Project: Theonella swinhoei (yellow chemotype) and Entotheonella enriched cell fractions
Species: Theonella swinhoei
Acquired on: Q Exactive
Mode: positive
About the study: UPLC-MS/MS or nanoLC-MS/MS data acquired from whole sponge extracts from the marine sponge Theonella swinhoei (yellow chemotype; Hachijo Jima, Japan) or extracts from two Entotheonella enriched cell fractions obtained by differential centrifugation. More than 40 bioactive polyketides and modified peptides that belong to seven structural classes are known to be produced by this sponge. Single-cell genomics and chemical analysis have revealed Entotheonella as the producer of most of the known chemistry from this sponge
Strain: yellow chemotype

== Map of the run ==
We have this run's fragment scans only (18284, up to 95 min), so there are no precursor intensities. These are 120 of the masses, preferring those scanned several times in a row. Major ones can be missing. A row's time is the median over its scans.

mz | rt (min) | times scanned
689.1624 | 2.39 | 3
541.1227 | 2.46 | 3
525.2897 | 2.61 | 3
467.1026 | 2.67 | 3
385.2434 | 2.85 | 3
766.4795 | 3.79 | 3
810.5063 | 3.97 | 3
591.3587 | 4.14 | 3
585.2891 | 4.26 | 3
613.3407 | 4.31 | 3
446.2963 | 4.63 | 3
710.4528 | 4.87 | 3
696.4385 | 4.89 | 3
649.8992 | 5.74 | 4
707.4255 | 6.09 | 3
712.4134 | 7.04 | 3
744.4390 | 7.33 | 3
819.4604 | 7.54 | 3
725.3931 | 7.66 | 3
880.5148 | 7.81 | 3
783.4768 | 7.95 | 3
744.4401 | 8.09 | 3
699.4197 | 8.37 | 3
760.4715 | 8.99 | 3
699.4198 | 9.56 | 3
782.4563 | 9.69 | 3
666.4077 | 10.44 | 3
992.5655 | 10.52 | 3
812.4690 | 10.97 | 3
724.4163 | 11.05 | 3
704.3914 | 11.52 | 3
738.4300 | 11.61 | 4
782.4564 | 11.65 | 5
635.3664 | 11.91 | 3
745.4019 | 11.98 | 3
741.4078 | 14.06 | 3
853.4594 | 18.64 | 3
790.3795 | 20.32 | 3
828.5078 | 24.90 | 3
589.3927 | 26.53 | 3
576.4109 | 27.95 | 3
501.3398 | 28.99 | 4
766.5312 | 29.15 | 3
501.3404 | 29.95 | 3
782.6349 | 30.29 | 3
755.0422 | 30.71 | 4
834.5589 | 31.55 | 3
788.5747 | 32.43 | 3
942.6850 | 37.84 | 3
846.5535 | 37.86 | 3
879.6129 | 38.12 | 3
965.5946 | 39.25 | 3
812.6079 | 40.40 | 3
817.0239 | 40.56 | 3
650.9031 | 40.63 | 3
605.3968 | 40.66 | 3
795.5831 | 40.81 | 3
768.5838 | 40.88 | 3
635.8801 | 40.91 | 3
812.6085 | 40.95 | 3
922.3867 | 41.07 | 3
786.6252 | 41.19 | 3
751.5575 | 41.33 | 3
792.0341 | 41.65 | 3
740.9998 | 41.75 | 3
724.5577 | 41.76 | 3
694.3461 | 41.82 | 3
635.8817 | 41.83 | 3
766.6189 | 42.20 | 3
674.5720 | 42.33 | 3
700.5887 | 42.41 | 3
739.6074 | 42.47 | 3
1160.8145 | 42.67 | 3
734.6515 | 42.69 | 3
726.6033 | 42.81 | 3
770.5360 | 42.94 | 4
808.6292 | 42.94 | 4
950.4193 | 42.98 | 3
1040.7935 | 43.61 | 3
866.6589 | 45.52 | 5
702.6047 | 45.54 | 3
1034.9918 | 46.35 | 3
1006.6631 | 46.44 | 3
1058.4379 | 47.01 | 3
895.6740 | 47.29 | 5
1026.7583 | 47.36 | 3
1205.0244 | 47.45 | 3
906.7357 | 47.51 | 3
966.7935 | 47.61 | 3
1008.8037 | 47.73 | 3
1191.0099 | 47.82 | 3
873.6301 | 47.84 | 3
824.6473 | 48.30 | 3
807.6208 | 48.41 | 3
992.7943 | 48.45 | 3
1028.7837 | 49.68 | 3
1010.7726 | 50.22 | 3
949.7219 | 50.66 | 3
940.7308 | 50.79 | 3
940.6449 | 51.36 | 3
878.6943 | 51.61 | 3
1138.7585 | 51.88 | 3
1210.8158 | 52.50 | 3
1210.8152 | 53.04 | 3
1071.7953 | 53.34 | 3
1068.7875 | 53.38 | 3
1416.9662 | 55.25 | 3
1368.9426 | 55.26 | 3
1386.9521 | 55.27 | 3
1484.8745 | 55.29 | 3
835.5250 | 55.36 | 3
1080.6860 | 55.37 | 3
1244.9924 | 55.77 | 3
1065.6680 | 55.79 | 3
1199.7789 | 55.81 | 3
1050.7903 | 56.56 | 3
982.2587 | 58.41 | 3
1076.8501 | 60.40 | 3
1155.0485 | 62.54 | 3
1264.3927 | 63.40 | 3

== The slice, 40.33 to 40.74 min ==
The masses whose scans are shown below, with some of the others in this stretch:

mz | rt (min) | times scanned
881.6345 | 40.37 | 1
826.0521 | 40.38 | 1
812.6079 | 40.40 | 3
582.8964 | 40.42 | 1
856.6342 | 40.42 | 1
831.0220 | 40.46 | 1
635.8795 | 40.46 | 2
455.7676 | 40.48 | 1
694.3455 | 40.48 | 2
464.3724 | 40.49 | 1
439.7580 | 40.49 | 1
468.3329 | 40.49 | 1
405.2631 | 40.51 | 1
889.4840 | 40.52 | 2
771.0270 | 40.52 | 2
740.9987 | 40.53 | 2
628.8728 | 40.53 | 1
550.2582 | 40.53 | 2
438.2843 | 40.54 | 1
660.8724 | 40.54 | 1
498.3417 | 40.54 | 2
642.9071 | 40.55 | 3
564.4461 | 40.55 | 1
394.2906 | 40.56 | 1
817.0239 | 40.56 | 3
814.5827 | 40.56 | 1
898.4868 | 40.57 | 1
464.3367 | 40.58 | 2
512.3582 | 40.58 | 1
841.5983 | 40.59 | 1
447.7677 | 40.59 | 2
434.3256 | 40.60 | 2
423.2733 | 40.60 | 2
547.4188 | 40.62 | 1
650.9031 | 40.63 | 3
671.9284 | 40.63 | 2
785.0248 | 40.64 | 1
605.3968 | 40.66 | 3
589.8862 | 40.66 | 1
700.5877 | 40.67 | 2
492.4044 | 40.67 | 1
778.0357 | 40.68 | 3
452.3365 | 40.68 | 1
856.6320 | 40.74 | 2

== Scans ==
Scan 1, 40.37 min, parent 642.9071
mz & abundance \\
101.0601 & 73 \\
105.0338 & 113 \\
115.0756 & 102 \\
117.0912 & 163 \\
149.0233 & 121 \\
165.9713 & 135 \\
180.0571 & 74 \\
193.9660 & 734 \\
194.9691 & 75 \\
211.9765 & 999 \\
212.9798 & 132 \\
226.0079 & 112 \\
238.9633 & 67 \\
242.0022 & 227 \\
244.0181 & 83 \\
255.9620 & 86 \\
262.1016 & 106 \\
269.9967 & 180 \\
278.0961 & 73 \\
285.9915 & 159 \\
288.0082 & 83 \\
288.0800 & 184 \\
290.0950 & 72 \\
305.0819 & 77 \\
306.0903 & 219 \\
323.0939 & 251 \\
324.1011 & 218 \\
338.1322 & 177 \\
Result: No formula scored well. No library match.

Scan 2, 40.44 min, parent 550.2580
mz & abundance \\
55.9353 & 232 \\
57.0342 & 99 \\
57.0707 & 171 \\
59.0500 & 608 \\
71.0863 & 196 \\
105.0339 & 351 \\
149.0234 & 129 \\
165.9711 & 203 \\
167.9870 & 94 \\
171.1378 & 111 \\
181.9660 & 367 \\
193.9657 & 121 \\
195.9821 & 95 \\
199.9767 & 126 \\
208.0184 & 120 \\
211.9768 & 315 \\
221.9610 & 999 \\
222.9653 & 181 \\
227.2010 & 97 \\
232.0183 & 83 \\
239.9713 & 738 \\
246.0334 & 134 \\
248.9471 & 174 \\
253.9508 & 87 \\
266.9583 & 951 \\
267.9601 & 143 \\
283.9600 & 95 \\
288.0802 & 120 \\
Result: Small ions: 71.0863 C5H11+, 59.0500 C3H7O+, 57.0707 C4H9+, 57.0342 C3H5O+. No formula scored well. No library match.

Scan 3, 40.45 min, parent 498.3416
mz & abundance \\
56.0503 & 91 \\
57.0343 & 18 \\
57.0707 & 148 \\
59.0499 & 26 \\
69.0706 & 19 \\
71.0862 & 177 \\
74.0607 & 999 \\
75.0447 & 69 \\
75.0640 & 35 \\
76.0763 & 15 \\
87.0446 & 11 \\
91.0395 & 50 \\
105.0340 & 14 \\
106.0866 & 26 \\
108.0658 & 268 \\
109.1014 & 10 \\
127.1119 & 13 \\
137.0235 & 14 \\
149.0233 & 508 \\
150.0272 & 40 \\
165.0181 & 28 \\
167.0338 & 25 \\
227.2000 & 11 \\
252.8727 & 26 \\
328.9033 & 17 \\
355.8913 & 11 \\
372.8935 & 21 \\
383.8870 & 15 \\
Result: Small ions: 108.0658 C3H10NO3+, 75.0447 C3H7O2+, 74.0607 C3H8NO+, 71.0862 C5H11+, 57.0707 C4H9+, 56.0503 C3H6N+. No formula scored well. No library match.

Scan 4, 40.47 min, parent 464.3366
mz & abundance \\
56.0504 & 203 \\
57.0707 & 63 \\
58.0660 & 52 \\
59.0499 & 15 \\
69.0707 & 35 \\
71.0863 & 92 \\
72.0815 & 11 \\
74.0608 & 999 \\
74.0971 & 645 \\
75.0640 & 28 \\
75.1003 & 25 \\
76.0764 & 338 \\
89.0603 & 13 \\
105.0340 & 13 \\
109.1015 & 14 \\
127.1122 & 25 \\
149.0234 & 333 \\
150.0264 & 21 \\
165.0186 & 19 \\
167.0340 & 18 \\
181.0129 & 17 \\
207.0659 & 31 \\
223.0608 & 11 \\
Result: Tentative formulas, best first: C27H46NO5+ 0.61. Under C27H46NO5+: fragment formulas: 76.0764 C3H10NO+, 74.0971 C4H12N+, 74.0608 C3H8NO+, 71.0863 C5H11+, 58.0660 C3H8N+, 57.0707 C4H9+, 56.0504 C3H6N+. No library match.

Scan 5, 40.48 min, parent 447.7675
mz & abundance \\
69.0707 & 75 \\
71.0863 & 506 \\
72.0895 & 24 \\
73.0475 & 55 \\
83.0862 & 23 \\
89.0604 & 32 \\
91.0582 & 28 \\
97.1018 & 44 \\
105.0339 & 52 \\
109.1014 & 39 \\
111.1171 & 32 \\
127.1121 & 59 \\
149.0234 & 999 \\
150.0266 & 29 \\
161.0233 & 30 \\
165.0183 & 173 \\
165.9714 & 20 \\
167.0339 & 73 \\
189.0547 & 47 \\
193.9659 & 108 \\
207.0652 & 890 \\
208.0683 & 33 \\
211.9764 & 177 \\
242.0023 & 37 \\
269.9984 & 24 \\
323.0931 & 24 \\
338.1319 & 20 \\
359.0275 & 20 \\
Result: Small ions: 71.0863 C5H11+, 69.0707 C5H9+. No formula scored well. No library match.

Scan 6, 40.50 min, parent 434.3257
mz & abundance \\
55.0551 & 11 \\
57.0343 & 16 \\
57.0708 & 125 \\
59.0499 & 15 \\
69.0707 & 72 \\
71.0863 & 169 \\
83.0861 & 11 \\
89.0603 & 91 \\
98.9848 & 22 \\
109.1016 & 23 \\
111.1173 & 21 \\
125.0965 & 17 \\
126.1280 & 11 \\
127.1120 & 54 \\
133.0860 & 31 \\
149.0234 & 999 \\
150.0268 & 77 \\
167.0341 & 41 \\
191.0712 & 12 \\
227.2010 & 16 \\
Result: Tentative composition C26H44NO4+. (p = 0.70).
Fragment ions:
57.0708: C4H9+
69.0707: C5H9+
71.0863: C5H11+
127.1120: C8H15O+
167.0341: C8H7O4+

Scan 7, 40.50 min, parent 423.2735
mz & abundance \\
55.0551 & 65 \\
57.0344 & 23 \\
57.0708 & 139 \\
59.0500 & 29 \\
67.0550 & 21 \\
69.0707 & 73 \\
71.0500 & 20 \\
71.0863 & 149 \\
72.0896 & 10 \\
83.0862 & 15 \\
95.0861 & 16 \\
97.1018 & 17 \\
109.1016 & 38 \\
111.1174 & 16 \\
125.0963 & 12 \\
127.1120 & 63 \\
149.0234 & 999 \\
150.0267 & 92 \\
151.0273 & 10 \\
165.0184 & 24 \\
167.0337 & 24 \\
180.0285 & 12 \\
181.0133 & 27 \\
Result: Likely formula C24H38O6 ([M+H]+, ion C24H39O6+). (p = 0.87). Likely class: Benzene and substituted derivatives.
Possible structures for C24H38O6 [M+H]+ (probability):
0.06 bis(2-ethyl-1-hydroxyhexyl) benzene-1,4-dicarboxylate, CCCCC(CC)C(O)OC(=O)c1ccc(C(=O)OC(O)C(CC)CCCC)cc1
0.03 bis(2-ethylhexyl) benzene-1,3-dicarboperoxoate, CCCCC(CC)COOC(=O)c1cccc(C(=O)OOCC(CC)CCCC)c1
0.03 CCCCCCCCOOC(=O)c1ccccc1C(=O)OOCCCCCCCC (in silico)
0.03 dioctan-2-yl benzene-1,2-dicarboperoxoate, CCCCCCC(C)OOC(=O)c1ccccc1C(=O)OOC(C)CCCCCC
0.85 not listed
Fragment ions:
55.0551: C4H7+
57.0708: C4H9+
69.0707: C5H9+
71.0863: C5H11+
127.1120: C8H15O+

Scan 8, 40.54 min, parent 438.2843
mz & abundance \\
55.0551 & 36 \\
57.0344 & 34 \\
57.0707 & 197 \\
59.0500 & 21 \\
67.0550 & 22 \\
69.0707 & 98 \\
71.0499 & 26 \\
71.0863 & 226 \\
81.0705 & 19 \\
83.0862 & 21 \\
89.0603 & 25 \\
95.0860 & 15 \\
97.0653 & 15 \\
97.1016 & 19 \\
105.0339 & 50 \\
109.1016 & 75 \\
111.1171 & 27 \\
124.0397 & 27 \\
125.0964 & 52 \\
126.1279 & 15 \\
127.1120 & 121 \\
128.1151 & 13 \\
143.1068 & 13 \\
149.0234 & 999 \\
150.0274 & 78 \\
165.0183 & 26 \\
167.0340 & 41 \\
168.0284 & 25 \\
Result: Tentative composition C24H40NO6+. (p = 0.82).
Fragment ions:
57.0707: C4H9+
69.0707: C5H9+
71.0863: C5H11+
105.0339: C7H5O+
109.1016: C8H13+
125.0964: C8H13O+
127.1120: C8H15O+
167.0340: C8H7O4+

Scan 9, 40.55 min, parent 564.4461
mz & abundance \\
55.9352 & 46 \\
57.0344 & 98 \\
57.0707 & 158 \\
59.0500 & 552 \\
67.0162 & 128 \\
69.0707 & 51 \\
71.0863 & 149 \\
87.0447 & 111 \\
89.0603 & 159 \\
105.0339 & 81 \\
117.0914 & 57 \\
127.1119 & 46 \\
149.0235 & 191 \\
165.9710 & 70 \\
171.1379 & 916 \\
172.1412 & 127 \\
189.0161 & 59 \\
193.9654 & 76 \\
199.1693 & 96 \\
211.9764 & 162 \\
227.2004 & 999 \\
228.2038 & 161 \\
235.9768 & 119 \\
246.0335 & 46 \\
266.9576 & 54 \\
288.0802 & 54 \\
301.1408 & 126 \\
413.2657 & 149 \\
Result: Tentative composition C30H62NO8+. The call may need more than this one scan. (p = 0.62).
Possible structures for C30H58O8 [M+NH4]+ (probability):
0.19 bis(2,3-dihydroxypropyl) tetracosanedioate, O=C(CCCCCCCCCCCCCCCCCCCCCCC(=O)OCC(O)CO)OCC(O)CO
0.81 not listed
Fragment ions:
57.0344: C3H5O+
57.0707: C4H9+
59.0500: C3H7O+
69.0707: C5H9+
71.0863: C5H11+
87.0447: C4H7O2+
105.0339: C7H5O+
117.0914: C6H13O2+
127.1119: C8H15O+
171.1379: C10H19O2+
199.1693: C12H23O2+
227.2004: C14H27O2+

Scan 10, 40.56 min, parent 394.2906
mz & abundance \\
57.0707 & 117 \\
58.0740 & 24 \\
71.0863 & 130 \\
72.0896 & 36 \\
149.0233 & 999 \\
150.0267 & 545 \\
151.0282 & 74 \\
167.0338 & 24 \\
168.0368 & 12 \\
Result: Small ions: 71.0863 C5H11+, 57.0707 C4H9+. No formula scored well. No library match.

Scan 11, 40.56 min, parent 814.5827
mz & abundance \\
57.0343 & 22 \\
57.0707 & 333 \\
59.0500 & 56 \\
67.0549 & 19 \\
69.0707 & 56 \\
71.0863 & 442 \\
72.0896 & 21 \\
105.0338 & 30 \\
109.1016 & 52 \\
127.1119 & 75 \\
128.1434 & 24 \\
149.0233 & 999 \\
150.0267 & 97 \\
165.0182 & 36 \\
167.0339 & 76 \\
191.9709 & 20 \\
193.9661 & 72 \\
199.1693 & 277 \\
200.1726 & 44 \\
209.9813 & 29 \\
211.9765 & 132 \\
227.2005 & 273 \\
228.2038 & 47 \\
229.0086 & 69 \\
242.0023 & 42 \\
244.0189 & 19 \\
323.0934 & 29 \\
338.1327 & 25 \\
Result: Small ions: 71.0863 C5H11+, 69.0707 C5H9+, 59.0500 C3H7O+, 57.0707 C4H9+. No formula scored well. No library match.

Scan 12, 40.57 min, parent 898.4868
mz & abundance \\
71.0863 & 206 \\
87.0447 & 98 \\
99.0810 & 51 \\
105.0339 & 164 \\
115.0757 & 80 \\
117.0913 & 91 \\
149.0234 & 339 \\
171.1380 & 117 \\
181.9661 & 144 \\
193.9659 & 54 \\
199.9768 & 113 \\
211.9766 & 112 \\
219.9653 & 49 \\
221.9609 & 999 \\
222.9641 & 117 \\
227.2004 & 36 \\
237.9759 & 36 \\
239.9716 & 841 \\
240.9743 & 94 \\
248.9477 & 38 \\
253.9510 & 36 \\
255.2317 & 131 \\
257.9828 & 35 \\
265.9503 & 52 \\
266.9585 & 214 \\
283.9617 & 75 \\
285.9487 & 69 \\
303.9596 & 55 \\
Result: Small ions: 87.0447 C4H7O2+, 71.0863 C5H11+. No formula scored well. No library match.

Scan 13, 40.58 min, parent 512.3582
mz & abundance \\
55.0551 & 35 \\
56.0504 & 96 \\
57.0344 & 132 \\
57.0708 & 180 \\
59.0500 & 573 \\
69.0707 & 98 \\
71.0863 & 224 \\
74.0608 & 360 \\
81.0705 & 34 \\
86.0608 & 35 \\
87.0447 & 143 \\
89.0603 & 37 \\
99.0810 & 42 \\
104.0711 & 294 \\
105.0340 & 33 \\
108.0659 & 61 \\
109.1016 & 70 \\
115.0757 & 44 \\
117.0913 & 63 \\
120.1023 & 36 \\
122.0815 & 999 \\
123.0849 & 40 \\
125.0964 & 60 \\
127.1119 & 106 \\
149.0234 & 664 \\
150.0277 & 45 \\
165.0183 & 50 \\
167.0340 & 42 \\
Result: Small ions: 122.0815 C4H12NO3+, 108.0659 C3H10NO3+, 104.0711 C4H10NO2+, 87.0447 C4H7O2+, 74.0608 C3H8NO+, 71.0863 C5H11+, 69.0707 C5H9+, 59.0500 C3H7O+, 57.0708 C4H9+, 57.0344 C3H5O+, 56.0504 C3H6N+. No formula scored well. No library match.

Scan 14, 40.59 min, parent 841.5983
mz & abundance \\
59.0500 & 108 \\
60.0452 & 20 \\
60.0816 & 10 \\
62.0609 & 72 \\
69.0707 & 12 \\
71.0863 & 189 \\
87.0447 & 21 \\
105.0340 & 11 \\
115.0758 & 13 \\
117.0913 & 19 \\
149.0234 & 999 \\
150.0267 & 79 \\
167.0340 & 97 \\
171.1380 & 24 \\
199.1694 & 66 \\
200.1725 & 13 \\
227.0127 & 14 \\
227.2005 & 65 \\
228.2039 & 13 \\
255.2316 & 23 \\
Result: Small ions: 71.0863 C5H11+, 62.0609 C2H8NO+, 59.0500 C3H7O+. No formula scored well. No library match.

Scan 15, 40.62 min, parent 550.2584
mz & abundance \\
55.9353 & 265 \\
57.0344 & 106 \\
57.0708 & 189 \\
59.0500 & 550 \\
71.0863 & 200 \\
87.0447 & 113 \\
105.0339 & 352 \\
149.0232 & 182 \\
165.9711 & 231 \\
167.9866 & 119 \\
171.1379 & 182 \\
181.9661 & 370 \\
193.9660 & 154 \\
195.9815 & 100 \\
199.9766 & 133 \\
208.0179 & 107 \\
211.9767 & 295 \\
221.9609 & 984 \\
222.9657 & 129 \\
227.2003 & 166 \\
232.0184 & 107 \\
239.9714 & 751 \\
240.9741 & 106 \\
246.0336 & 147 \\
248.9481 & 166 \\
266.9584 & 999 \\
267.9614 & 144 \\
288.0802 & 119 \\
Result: Small ions: 87.0447 C4H7O2+, 71.0863 C5H11+, 59.0500 C3H7O+, 57.0708 C4H9+, 57.0344 C3H5O+. No formula scored well. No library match.

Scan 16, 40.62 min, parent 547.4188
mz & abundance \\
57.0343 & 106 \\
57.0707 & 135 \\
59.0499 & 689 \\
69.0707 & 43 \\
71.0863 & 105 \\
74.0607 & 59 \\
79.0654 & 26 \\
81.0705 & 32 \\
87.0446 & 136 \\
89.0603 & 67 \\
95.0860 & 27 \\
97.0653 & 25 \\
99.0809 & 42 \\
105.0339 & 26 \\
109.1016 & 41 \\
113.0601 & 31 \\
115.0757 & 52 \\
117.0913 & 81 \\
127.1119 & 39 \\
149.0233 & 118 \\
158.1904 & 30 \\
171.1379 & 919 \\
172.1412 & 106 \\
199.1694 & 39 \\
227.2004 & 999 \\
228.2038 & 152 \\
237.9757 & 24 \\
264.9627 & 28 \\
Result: Tentative composition C30H59O8+. (p = 0.58).
Possible structures (probability):
0.09 CCCCCCCCCCCC(=O)OCCOCCOCCOCCOCCOC(=O)C(CC)CCCC as [M+H]+
0.06 CCCCCCCCCCCC(=O)OCCOCCOCCOCCOCCOC(=O)CCCCCCC as [M+H]+
0.05 Polidocanol, CCCCCCCCCCCCOCCOCCOCCOCCOCCOCCOCCOCCOCCO as [M+H-2H2O]+
0.80 not listed
Fragment ions:
57.0343: C3H5O+
57.0707: C4H9+
59.0499: C3H7O+
69.0707: C5H9+
71.0863: C5H11+
87.0446: C4H7O2+
99.0809: C6H11O+
109.1016: C8H13+
115.0757: C6H11O2+
117.0913: C6H13O2+
171.1379: C10H19O2+
227.2004: C14H27O2+

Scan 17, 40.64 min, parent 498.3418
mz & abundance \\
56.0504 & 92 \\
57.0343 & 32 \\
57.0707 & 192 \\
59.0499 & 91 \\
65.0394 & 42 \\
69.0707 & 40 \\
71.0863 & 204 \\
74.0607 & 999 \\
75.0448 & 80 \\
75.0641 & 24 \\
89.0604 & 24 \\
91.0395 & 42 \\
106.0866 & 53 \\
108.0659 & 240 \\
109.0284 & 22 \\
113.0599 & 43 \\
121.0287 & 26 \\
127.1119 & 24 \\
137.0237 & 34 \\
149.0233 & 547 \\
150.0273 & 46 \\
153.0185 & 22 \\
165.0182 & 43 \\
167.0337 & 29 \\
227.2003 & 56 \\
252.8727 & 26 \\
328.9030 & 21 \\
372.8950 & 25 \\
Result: Small ions: 108.0659 C3H10NO3+, 106.0866 C4H12NO2+, 75.0448 C3H7O2+, 74.0607 C3H8NO+, 71.0863 C5H11+, 59.0499 C3H7O+, 57.0707 C4H9+, 56.0504 C3H6N+. No formula scored well. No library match.

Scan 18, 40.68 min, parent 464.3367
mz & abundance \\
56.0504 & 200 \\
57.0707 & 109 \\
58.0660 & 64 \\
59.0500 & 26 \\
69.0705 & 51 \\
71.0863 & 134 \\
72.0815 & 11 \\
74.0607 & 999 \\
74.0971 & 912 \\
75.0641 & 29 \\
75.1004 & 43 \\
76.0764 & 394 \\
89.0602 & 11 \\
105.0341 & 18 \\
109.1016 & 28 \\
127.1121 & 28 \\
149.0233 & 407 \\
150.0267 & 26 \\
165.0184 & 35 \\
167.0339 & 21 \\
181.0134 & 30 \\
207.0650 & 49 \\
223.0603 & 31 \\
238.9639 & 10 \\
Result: Small ions: 76.0764 C3H10NO+, 74.0971 C4H12N+, 74.0607 C3H8NO+, 71.0863 C5H11+, 69.0705 C5H9+, 58.0660 C3H8N+, 57.0707 C4H9+, 56.0504 C3H6N+. No formula scored well. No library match.

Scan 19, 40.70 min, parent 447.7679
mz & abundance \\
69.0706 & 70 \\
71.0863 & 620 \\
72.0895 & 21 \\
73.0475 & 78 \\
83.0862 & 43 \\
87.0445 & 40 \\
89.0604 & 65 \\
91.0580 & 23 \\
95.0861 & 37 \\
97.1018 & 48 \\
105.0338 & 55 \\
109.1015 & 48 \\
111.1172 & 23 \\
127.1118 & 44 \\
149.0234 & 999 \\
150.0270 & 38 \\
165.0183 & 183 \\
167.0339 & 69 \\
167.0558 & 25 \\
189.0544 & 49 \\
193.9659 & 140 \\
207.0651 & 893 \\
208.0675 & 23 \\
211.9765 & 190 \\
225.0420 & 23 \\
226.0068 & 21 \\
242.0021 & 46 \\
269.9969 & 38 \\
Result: Small ions: 89.0604 C4H9O2+, 71.0863 C5H11+, 69.0706 C5H9+. No formula scored well. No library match.

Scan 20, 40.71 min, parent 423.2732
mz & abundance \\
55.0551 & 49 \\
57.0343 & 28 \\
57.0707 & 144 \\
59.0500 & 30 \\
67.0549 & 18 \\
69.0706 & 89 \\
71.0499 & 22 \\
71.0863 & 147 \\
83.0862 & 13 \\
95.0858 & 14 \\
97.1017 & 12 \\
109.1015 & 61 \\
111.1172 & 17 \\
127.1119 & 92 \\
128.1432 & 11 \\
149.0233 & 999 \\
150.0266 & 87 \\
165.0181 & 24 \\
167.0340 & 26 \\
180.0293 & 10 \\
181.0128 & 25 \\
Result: Likely formula C24H38O6 ([M+H]+, ion C24H39O6+). (p = 0.87).
Possible structures for C24H38O6 [M+H]+ (probability):
0.06 bis(2-ethyl-1-hydroxyhexyl) benzene-1,4-dicarboxylate, CCCCC(CC)C(O)OC(=O)c1ccc(C(=O)OC(O)C(CC)CCCC)cc1
0.03 bis(2-ethylhexyl) benzene-1,3-dicarboperoxoate, CCCCC(CC)COOC(=O)c1cccc(C(=O)OOCC(CC)CCCC)c1
0.03 CCCCCCCCOOC(=O)c1ccccc1C(=O)OOCCCCCCCC (in silico)
0.03 dioctan-2-yl benzene-1,2-dicarboperoxoate, CCCCCCC(C)OOC(=O)c1ccccc1C(=O)OOC(C)CCCCCC
0.85 not listed
Fragment ions:
55.0551: C4H7+
57.0707: C4H9+
69.0706: C5H9+
71.0863: C5H11+
109.1015: C8H13+
127.1119: C8H15O+

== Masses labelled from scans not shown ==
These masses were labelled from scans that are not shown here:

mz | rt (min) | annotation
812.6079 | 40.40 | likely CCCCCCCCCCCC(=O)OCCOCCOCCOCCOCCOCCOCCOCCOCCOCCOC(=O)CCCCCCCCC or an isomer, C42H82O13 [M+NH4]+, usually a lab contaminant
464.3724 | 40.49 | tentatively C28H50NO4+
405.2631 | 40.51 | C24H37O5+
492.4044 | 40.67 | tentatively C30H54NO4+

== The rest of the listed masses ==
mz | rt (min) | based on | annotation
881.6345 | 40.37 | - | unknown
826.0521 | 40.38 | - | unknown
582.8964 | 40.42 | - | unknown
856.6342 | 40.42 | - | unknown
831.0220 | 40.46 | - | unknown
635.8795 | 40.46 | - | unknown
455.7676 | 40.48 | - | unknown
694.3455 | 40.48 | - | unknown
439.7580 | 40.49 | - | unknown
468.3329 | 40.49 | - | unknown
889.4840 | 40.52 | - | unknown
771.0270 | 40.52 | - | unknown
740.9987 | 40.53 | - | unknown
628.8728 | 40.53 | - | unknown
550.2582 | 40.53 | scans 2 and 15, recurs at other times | unknown (perhaps background, or a peak's tail)
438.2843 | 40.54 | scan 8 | tentatively C24H40NO6+
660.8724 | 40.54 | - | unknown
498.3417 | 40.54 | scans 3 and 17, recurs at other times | unknown (perhaps background, or a peak's tail)
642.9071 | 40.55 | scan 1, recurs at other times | unknown (perhaps background, or a peak's tail)
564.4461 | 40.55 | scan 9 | tentatively C30H62NO8+
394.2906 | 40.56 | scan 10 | unknown
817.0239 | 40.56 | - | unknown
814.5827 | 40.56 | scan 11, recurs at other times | unknown (perhaps background, or a peak's tail)
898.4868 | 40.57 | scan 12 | unknown
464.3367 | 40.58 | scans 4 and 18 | unknown
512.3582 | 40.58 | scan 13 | unknown
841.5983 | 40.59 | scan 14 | unknown
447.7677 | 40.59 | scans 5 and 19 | unknown
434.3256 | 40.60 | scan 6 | tentatively C26H44NO4+
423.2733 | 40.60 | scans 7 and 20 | probably C24H38O6 [M+H]+
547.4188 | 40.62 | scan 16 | tentatively C30H59O8+
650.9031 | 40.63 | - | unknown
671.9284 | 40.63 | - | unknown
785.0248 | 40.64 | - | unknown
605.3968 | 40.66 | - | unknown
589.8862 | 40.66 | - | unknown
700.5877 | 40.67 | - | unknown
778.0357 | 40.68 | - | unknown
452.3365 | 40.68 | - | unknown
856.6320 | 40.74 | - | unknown